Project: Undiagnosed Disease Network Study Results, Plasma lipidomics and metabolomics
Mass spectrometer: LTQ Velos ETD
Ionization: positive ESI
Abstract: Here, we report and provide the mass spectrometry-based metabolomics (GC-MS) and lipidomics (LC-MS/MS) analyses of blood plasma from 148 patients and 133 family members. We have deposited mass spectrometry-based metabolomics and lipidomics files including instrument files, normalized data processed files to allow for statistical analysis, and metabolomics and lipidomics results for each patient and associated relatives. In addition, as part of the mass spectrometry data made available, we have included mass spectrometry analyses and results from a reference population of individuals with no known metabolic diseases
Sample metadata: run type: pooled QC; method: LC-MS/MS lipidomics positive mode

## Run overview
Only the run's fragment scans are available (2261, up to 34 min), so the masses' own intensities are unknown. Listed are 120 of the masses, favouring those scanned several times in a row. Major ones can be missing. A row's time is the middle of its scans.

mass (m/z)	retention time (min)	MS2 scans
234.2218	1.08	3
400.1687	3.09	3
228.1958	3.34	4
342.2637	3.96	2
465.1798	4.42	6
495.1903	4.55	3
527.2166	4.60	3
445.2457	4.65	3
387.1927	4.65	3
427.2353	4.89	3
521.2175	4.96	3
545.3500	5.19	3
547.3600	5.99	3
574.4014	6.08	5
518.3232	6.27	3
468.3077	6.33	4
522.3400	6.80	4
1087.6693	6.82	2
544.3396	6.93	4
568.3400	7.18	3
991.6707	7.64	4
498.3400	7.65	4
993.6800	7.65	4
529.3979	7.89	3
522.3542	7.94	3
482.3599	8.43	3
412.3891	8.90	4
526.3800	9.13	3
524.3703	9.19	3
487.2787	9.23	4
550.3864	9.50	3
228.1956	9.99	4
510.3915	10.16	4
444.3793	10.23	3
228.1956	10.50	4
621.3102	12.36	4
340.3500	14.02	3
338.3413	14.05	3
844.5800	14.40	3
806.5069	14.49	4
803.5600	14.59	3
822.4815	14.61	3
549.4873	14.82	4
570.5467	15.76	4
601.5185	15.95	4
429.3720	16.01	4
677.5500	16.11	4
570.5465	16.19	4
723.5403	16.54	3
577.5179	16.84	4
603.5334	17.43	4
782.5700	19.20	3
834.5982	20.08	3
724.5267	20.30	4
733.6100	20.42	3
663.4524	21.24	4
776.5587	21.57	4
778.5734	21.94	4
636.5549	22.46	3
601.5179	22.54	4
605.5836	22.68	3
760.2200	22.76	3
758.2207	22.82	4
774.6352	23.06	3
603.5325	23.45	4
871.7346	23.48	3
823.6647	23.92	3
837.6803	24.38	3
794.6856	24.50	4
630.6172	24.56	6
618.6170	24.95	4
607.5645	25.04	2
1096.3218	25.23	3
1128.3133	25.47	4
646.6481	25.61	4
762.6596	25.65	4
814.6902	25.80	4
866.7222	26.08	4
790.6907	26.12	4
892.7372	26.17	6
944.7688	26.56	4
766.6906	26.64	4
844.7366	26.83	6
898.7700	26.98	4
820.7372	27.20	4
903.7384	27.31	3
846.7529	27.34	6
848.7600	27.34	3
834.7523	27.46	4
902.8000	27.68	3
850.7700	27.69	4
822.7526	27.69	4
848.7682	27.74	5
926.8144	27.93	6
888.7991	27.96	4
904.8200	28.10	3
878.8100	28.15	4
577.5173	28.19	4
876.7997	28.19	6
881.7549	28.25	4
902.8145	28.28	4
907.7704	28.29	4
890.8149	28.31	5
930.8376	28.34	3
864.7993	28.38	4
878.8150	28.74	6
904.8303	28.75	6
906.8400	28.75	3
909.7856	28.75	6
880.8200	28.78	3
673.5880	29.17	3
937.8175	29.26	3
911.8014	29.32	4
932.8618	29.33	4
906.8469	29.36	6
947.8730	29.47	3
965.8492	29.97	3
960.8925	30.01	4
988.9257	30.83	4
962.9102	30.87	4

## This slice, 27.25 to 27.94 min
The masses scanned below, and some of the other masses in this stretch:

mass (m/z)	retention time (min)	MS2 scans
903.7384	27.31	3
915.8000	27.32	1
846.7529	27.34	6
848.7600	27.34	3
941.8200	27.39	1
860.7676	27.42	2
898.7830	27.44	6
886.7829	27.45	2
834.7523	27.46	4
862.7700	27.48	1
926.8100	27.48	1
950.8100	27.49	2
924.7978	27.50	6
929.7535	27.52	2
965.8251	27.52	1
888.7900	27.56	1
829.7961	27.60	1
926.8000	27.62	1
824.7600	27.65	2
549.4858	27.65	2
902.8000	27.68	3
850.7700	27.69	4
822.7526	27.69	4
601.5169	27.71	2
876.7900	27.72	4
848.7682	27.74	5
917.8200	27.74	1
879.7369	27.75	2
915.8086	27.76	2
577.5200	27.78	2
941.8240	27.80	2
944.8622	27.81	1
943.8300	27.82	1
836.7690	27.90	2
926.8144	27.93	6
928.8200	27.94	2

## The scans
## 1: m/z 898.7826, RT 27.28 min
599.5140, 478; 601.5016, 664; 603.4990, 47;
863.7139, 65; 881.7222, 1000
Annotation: The ion is C57H104NO6+. A better scan would help confirm this.

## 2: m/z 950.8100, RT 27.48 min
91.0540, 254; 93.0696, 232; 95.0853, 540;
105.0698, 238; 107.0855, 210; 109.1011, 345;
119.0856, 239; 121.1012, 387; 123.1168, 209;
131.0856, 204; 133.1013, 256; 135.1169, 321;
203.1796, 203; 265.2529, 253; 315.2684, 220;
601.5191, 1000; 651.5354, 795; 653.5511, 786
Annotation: Likely formula C61H104O6 ([M+NH4]+, ion C61H108NO6+). Estimated probability 0.99. Likely class: Glycerolipids.
Peak formulas, by exact mass:
- m/z 653.5511 C43H73O4+
- m/z 651.5354 C43H71O4+
- m/z 601.5191 C39H69O4+
- m/z 315.2684 C22H35O+
- m/z 265.2529 C18H33O+
- m/z 203.1796 C15H23+
- m/z 135.1169 C10H15+
- m/z 133.1013 C10H13+
- m/z 131.0856 C10H11+
- m/z 123.1168 C9H15+
- m/z 121.1012 C9H13+
- m/z 119.0856 C9H11+
- m/z 109.1011 C8H13+
- m/z 107.0855 C8H11+
- m/z 105.0698 C8H9+
- m/z 95.0853 C7H11+
- m/z 93.0696 C7H9+
- m/z 91.0540 C7H7+

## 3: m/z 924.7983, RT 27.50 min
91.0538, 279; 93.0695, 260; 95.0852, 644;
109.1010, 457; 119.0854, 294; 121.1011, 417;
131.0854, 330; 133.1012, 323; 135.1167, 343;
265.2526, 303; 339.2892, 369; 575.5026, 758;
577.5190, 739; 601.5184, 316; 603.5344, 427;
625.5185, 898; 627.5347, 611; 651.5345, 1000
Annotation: triacylglycerol; TG 56:6; C59H102O6; [M+NH4]+.
Peak formulas, by exact mass:
- m/z 651.5345 C43H71O4+
- m/z 627.5347 C41H71O4+
- m/z 625.5185 C41H69O4+
- m/z 603.5344 C39H71O4+
- m/z 601.5184 C39H69O4+
- m/z 577.5190 C37H69O4+
- m/z 575.5026 C37H67O4+
- m/z 339.2892 C21H39O3+
- m/z 265.2526 C18H33O+
- m/z 135.1167 C10H15+
- m/z 133.1012 C10H13+
- m/z 131.0854 C10H11+
- m/z 121.1011 C9H13+
- m/z 119.0854 C9H11+
- m/z 109.1010 C8H13+
- m/z 95.0852 C7H11+
- m/z 93.0695 C7H9+
- m/z 91.0538 C7H7+

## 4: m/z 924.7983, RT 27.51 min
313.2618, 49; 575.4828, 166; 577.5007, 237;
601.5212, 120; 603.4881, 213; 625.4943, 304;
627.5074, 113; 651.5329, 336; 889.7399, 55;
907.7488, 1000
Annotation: triacylglycerol; TG 56:6; C59H102O6; [M+NH4]+.
Peak formulas, by exact mass:
- m/z 651.5329 C43H71O4+

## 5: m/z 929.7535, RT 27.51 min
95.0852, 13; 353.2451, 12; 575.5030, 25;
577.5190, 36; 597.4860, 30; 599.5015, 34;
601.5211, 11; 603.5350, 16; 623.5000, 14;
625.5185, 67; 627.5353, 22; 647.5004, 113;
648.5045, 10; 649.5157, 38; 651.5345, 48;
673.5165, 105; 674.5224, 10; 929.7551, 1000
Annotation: Appears at about the same time as scan 3, and the two masses fit one molecule, C59H102O6, as [M+NH4]+ there and [M+Na]+ here. That would make the ion C59H102NaO6+.
Peak formulas, by exact mass:
- m/z 929.7551 C59H102NaO6+ (precursor)
- m/z 673.5165 C43H70NaO4+
- m/z 651.5345 C43H71O4+
- m/z 649.5157 C41H70NaO4+
- m/z 647.5004 C41H68NaO4+
- m/z 627.5353 C41H71O4+
- m/z 623.5000 C39H68NaO4+
- m/z 603.5350 C39H71O4+
- m/z 577.5190 C37H69O4+
- m/z 575.5030 C37H67O4+
- m/z 353.2451 C22H34NaO2+
- m/z 95.0852 C7H11+

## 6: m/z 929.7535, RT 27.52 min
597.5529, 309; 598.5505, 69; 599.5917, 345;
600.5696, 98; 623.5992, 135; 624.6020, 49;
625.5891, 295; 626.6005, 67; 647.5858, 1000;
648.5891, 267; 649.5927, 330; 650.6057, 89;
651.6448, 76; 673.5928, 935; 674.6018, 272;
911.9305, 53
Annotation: Elutes with scan 3, and together they fit one molecule, C59H102O6, as [M+NH4]+ there and [M+Na]+ here. The ion is then C59H102NaO6+.

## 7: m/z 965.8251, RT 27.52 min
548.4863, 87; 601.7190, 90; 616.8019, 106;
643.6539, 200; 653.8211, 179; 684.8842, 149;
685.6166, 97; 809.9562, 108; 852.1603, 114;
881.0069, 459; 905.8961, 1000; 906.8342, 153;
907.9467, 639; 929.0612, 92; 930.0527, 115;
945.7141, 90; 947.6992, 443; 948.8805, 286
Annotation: Best ion formula, uncertain: C61H109N2O6+. This ion alone may not settle the call. Much of the strong signal is not assigned to this ion.

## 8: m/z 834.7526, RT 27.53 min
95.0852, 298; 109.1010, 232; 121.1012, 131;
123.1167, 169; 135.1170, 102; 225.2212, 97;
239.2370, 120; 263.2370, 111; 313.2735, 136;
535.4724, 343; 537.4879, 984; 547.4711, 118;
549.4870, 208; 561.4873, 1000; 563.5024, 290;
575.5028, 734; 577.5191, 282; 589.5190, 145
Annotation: Level 3: TG 49:2 | C52H96O6 | [M+NH4]+.
Peak formulas, by exact mass:
- m/z 589.5190 C38H69O4+
- m/z 577.5191 C37H69O4+
- m/z 575.5028 C37H67O4+
- m/z 563.5024 C36H67O4+
- m/z 561.4873 C36H65O4+
- m/z 549.4870 C35H65O4+
- m/z 547.4711 C35H63O4+
- m/z 537.4879 C34H65O4+
- m/z 535.4724 C34H63O4+
- m/z 313.2735 C19H37O3+
- m/z 263.2370 C18H31O+
- m/z 239.2370 C16H31O+
- m/z 225.2212 C15H29O+
- m/z 135.1170 C10H15+
- m/z 123.1167 C9H15+
- m/z 121.1012 C9H13+
- m/z 109.1010 C8H13+
- m/z 95.0852 C7H11+

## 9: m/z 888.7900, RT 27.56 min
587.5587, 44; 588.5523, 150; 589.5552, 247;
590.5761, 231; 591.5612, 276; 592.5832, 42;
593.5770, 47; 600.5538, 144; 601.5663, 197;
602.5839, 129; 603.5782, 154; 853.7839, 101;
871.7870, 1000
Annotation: The ion is C56H104NO6+. What was isolated is the M+2 isotope of that ion.

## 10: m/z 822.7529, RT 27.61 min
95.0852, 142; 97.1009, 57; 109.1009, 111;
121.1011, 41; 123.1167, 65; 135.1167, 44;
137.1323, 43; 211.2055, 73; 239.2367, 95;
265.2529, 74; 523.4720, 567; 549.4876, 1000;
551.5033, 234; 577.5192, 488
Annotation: Level 3: TG 48:1 | C51H96O6 | [M+NH4]+. Sum composition; the individual chains are not resolved.
Peak formulas, by exact mass:
- m/z 577.5192 C37H69O4+
- m/z 551.5033 C35H67O4+
- m/z 549.4876 C35H65O4+
- m/z 523.4720 C33H63O4+
- m/z 265.2529 C18H33O+
- m/z 239.2367 C16H31O+
- m/z 211.2055 C14H27O+
- m/z 137.1323 C10H17+
- m/z 135.1167 C10H15+
- m/z 123.1167 C9H15+
- m/z 121.1011 C9H13+
- m/z 109.1009 C8H13+
- m/z 97.1009 C7H13+
- m/z 95.0852 C7H11+

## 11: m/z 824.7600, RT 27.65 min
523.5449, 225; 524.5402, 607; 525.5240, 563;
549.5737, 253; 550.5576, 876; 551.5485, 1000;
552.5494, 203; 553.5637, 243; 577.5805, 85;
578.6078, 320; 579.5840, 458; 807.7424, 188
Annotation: Best ion formula, uncertain: C51H100NO6+. What was isolated is the M+2 isotope of that ion.

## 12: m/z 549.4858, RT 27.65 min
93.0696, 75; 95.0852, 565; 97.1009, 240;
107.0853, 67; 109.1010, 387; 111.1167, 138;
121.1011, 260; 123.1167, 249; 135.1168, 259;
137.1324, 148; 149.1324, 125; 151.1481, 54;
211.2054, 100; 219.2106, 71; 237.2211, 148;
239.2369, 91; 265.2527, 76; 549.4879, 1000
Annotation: The ion is C35H65O4+. Estimated probability 0.99. Likely class: Glycerolipids.
Peak formulas, by exact mass:
- m/z 549.4879 C35H65O4+ (precursor)
- m/z 265.2527 C18H33O+
- m/z 239.2369 C16H31O+
- m/z 237.2211 C16H29O+
- m/z 219.2106 C16H27+
- m/z 211.2054 C14H27O+
- m/z 151.1481 C11H19+
- m/z 149.1324 C11H17+
- m/z 137.1324 C10H17+
- m/z 135.1168 C10H15+
- m/z 123.1167 C9H15+
- m/z 121.1011 C9H13+
- m/z 111.1167 C8H15+
- m/z 109.1010 C8H13+
- m/z 107.0853 C8H11+
- m/z 97.1009 C7H13+
- m/z 95.0852 C7H11+
- m/z 93.0696 C7H9+

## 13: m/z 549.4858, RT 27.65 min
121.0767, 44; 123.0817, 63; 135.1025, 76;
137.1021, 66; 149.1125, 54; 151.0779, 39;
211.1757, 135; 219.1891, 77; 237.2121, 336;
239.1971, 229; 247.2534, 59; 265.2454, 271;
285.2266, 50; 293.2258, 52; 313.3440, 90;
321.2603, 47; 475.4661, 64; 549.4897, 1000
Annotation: The ion is C35H65O4+. A better scan would help confirm this.

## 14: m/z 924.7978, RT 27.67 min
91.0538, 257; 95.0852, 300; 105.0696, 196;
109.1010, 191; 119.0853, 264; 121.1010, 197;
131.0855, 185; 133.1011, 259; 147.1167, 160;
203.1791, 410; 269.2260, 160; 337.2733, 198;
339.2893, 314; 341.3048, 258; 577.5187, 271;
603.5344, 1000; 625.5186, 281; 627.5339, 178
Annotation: Level 3: TG 56:6 | C59H102O6 | [M+NH4]+. Sum composition; the individual chains are not resolved.
Peak formulas, by exact mass:
- m/z 627.5339 C41H71O4+
- m/z 625.5186 C41H69O4+
- m/z 603.5344 C39H71O4+
- m/z 577.5187 C37H69O4+
- m/z 341.3048 C21H41O3+
- m/z 339.2893 C21H39O3+
- m/z 337.2733 C21H37O3+
- m/z 269.2260 C20H29+
- m/z 203.1791 C15H23+
- m/z 147.1167 C11H15+
- m/z 133.1011 C10H13+
- m/z 131.0855 C10H11+
- m/z 121.1010 C9H13+
- m/z 119.0853 C9H11+
- m/z 109.1010 C8H13+
- m/z 105.0696 C8H9+
- m/z 95.0852 C7H11+
- m/z 91.0538 C7H7+

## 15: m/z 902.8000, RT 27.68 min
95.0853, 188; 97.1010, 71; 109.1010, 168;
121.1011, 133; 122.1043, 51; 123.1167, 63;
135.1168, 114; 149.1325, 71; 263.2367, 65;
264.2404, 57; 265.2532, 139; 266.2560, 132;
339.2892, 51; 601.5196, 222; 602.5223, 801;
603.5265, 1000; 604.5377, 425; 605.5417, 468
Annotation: Small ions: 149.1325 C11H17+, 135.1168 C10H15+, 123.1167 C9H15+, 121.1011 C9H13+, 109.1010 C8H13+, 97.1010 C7H13+, 95.0853 C7H11+.

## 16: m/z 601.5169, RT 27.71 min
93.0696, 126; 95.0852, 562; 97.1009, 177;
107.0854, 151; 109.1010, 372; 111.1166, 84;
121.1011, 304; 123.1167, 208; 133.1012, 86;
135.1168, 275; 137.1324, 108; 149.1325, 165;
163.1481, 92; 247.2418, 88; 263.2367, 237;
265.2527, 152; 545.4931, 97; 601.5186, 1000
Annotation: Likely formula C39H70O5 ([M+H-H2O]+, ion C39H69O4+). Estimated probability 0.85.
Peak formulas, by exact mass:
- m/z 601.5186 C39H69O4+ (precursor)
- m/z 545.4931 C36H65O3+ loss of C3H4O
- m/z 265.2527 C18H33O+
- m/z 263.2367 C18H31O+
- m/z 247.2418 C18H31+
- m/z 163.1481 C12H19+
- m/z 149.1325 C11H17+
- m/z 137.1324 C10H17+
- m/z 135.1168 C10H15+
- m/z 133.1012 C10H13+
- m/z 123.1167 C9H15+
- m/z 121.1011 C9H13+
- m/z 111.1166 C8H15+
- m/z 109.1010 C8H13+
- m/z 107.0854 C8H11+
- m/z 97.1009 C7H13+
- m/z 95.0852 C7H11+
- m/z 93.0696 C7H9+

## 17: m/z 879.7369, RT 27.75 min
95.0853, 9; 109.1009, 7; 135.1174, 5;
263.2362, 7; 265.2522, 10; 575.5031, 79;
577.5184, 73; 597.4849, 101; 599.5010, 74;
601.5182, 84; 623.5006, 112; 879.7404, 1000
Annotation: Likely formula C55H100O6 ([M+Na]+, ion C55H100NaO6+). Estimated probability 0.98. Likely class: Glycerolipids.
Peak formulas, by exact mass:
- m/z 879.7404 C55H100NaO6+ (precursor)
- m/z 623.5006 C39H68NaO4+
- m/z 597.4849 C37H66NaO4+
- m/z 575.5031 C37H67O4+
- m/z 265.2522 C18H33O+
- m/z 263.2362 C18H31O+
- m/z 135.1174 C10H15+
- m/z 109.1009 C8H13+
- m/z 95.0853 C7H11+

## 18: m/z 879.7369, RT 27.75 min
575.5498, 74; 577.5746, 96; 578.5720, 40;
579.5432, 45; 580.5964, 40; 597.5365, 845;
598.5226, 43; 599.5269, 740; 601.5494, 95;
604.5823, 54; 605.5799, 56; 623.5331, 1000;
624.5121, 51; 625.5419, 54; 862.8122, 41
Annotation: The ion is C55H100NaO6+. A better scan would help confirm this.

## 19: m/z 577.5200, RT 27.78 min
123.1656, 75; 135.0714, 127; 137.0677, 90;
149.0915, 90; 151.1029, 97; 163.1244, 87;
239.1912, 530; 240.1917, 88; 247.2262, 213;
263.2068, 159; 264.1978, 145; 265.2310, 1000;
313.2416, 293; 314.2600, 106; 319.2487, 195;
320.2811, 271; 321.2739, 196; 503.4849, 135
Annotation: The ion is C37H69O4+. A better scan would help confirm this.

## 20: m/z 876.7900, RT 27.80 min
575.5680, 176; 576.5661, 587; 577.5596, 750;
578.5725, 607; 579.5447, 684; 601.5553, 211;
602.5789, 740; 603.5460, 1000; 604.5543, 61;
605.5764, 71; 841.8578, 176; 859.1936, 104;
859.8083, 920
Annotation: Best ion formula, uncertain: C55H104NO6+. What was isolated is the M+2 isotope of that ion.

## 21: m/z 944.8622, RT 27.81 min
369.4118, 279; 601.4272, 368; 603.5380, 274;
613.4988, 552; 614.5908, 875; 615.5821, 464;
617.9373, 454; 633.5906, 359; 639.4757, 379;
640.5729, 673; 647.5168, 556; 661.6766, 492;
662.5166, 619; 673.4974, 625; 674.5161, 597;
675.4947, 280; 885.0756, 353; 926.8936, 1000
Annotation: Best ion formula, uncertain: C60H114NO6+.

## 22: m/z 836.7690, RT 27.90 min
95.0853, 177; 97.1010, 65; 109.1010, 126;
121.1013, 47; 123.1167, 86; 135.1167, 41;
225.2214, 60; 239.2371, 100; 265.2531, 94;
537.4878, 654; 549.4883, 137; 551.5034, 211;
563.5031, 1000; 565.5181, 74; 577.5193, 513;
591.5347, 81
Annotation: Level 3: TG 49:1 | C52H98O6 | [M+NH4]+.
Peak formulas, by exact mass:
- m/z 591.5347 C38H71O4+
- m/z 577.5193 C37H69O4+
- m/z 565.5181 C36H69O4+
- m/z 563.5031 C36H67O4+
- m/z 551.5034 C35H67O4+
- m/z 549.4883 C35H65O4+
- m/z 537.4878 C34H65O4+
- m/z 265.2531 C18H33O+
- m/z 239.2371 C16H31O+
- m/z 225.2214 C15H29O+
- m/z 135.1167 C10H15+
- m/z 123.1167 C9H15+
- m/z 121.1013 C9H13+
- m/z 109.1010 C8H13+
- m/z 97.1010 C7H13+
- m/z 95.0853 C7H11+

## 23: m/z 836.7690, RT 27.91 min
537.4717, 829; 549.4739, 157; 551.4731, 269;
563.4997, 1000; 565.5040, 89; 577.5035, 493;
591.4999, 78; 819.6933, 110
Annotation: The ion is C52H102NO6+. A better scan would help confirm this.

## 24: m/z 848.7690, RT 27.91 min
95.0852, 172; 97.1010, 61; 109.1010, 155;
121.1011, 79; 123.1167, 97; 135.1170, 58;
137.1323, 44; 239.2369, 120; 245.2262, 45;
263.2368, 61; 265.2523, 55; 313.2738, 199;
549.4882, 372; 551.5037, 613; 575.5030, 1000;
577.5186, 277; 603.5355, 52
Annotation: Level 3: TG 50:2 | C53H98O6 | [M+NH4]+. Only the total of carbons and double bonds is known.
Peak formulas, by exact mass:
- m/z 603.5355 C39H71O4+
- m/z 577.5186 C37H69O4+
- m/z 575.5030 C37H67O4+
- m/z 551.5037 C35H67O4+
- m/z 549.4882 C35H65O4+
- m/z 313.2738 C19H37O3+
- m/z 265.2523 C18H33O+
- m/z 263.2368 C18H31O+
- m/z 245.2262 C18H29+
- m/z 239.2369 C16H31O+
- m/z 137.1323 C10H17+
- m/z 135.1170 C10H15+
- m/z 123.1167 C9H15+
- m/z 121.1011 C9H13+
- m/z 109.1010 C8H13+
- m/z 97.1010 C7H13+
- m/z 95.0852 C7H11+

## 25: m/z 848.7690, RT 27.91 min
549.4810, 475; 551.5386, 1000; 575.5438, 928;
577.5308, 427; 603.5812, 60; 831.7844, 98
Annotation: Best ion formula, uncertain: C53H102NO6+. A better scan would help confirm this.

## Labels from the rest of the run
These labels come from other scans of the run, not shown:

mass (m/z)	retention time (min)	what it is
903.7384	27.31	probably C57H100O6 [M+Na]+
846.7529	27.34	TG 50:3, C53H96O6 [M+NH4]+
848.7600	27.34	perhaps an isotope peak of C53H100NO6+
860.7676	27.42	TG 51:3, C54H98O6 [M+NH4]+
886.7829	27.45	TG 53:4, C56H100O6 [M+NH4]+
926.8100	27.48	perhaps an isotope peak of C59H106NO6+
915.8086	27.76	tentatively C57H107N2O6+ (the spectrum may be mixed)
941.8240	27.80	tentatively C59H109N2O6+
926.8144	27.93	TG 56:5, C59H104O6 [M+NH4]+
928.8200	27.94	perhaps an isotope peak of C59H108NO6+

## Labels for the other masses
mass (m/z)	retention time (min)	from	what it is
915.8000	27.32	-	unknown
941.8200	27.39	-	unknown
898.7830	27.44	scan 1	probably C57H104NO6+
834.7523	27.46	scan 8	TG 49:2, C52H96O6 [M+NH4]+
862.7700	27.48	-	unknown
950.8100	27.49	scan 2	probably C61H104O6 [M+NH4]+
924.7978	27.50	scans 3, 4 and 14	TG 56:6, C59H102O6 [M+NH4]+
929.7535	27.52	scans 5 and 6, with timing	probably [M+Na]+ of the molecule that gives 924.7978 (TG 56:6)
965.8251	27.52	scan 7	tentatively C61H109N2O6+ (the spectrum may be mixed)
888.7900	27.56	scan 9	perhaps an isotope peak of C56H104NO6+
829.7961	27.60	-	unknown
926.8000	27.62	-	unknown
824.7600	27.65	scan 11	perhaps an isotope peak of C51H100NO6+
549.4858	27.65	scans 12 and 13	C35H65O4+
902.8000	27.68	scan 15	unknown
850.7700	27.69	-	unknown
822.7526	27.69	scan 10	TG 48:1, C51H96O6 [M+NH4]+
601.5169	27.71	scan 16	probably C39H70O5 [M+H-H2O]+
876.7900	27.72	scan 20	perhaps an isotope peak of C55H104NO6+
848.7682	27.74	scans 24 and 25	TG 50:2, C53H98O6 [M+NH4]+
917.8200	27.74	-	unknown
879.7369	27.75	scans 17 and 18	probably C55H100O6 [M+Na]+
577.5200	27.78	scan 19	probably C37H69O4+
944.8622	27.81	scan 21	tentatively C60H114NO6+
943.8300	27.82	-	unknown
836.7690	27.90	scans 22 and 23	TG 49:1, C52H98O6 [M+NH4]+

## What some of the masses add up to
- At 27.50 min, 2 masses probably come from one molecule, TG 56:6 (C59H102O6): 924.7978 [M+NH4]+ and 929.7535 [M+Na]+.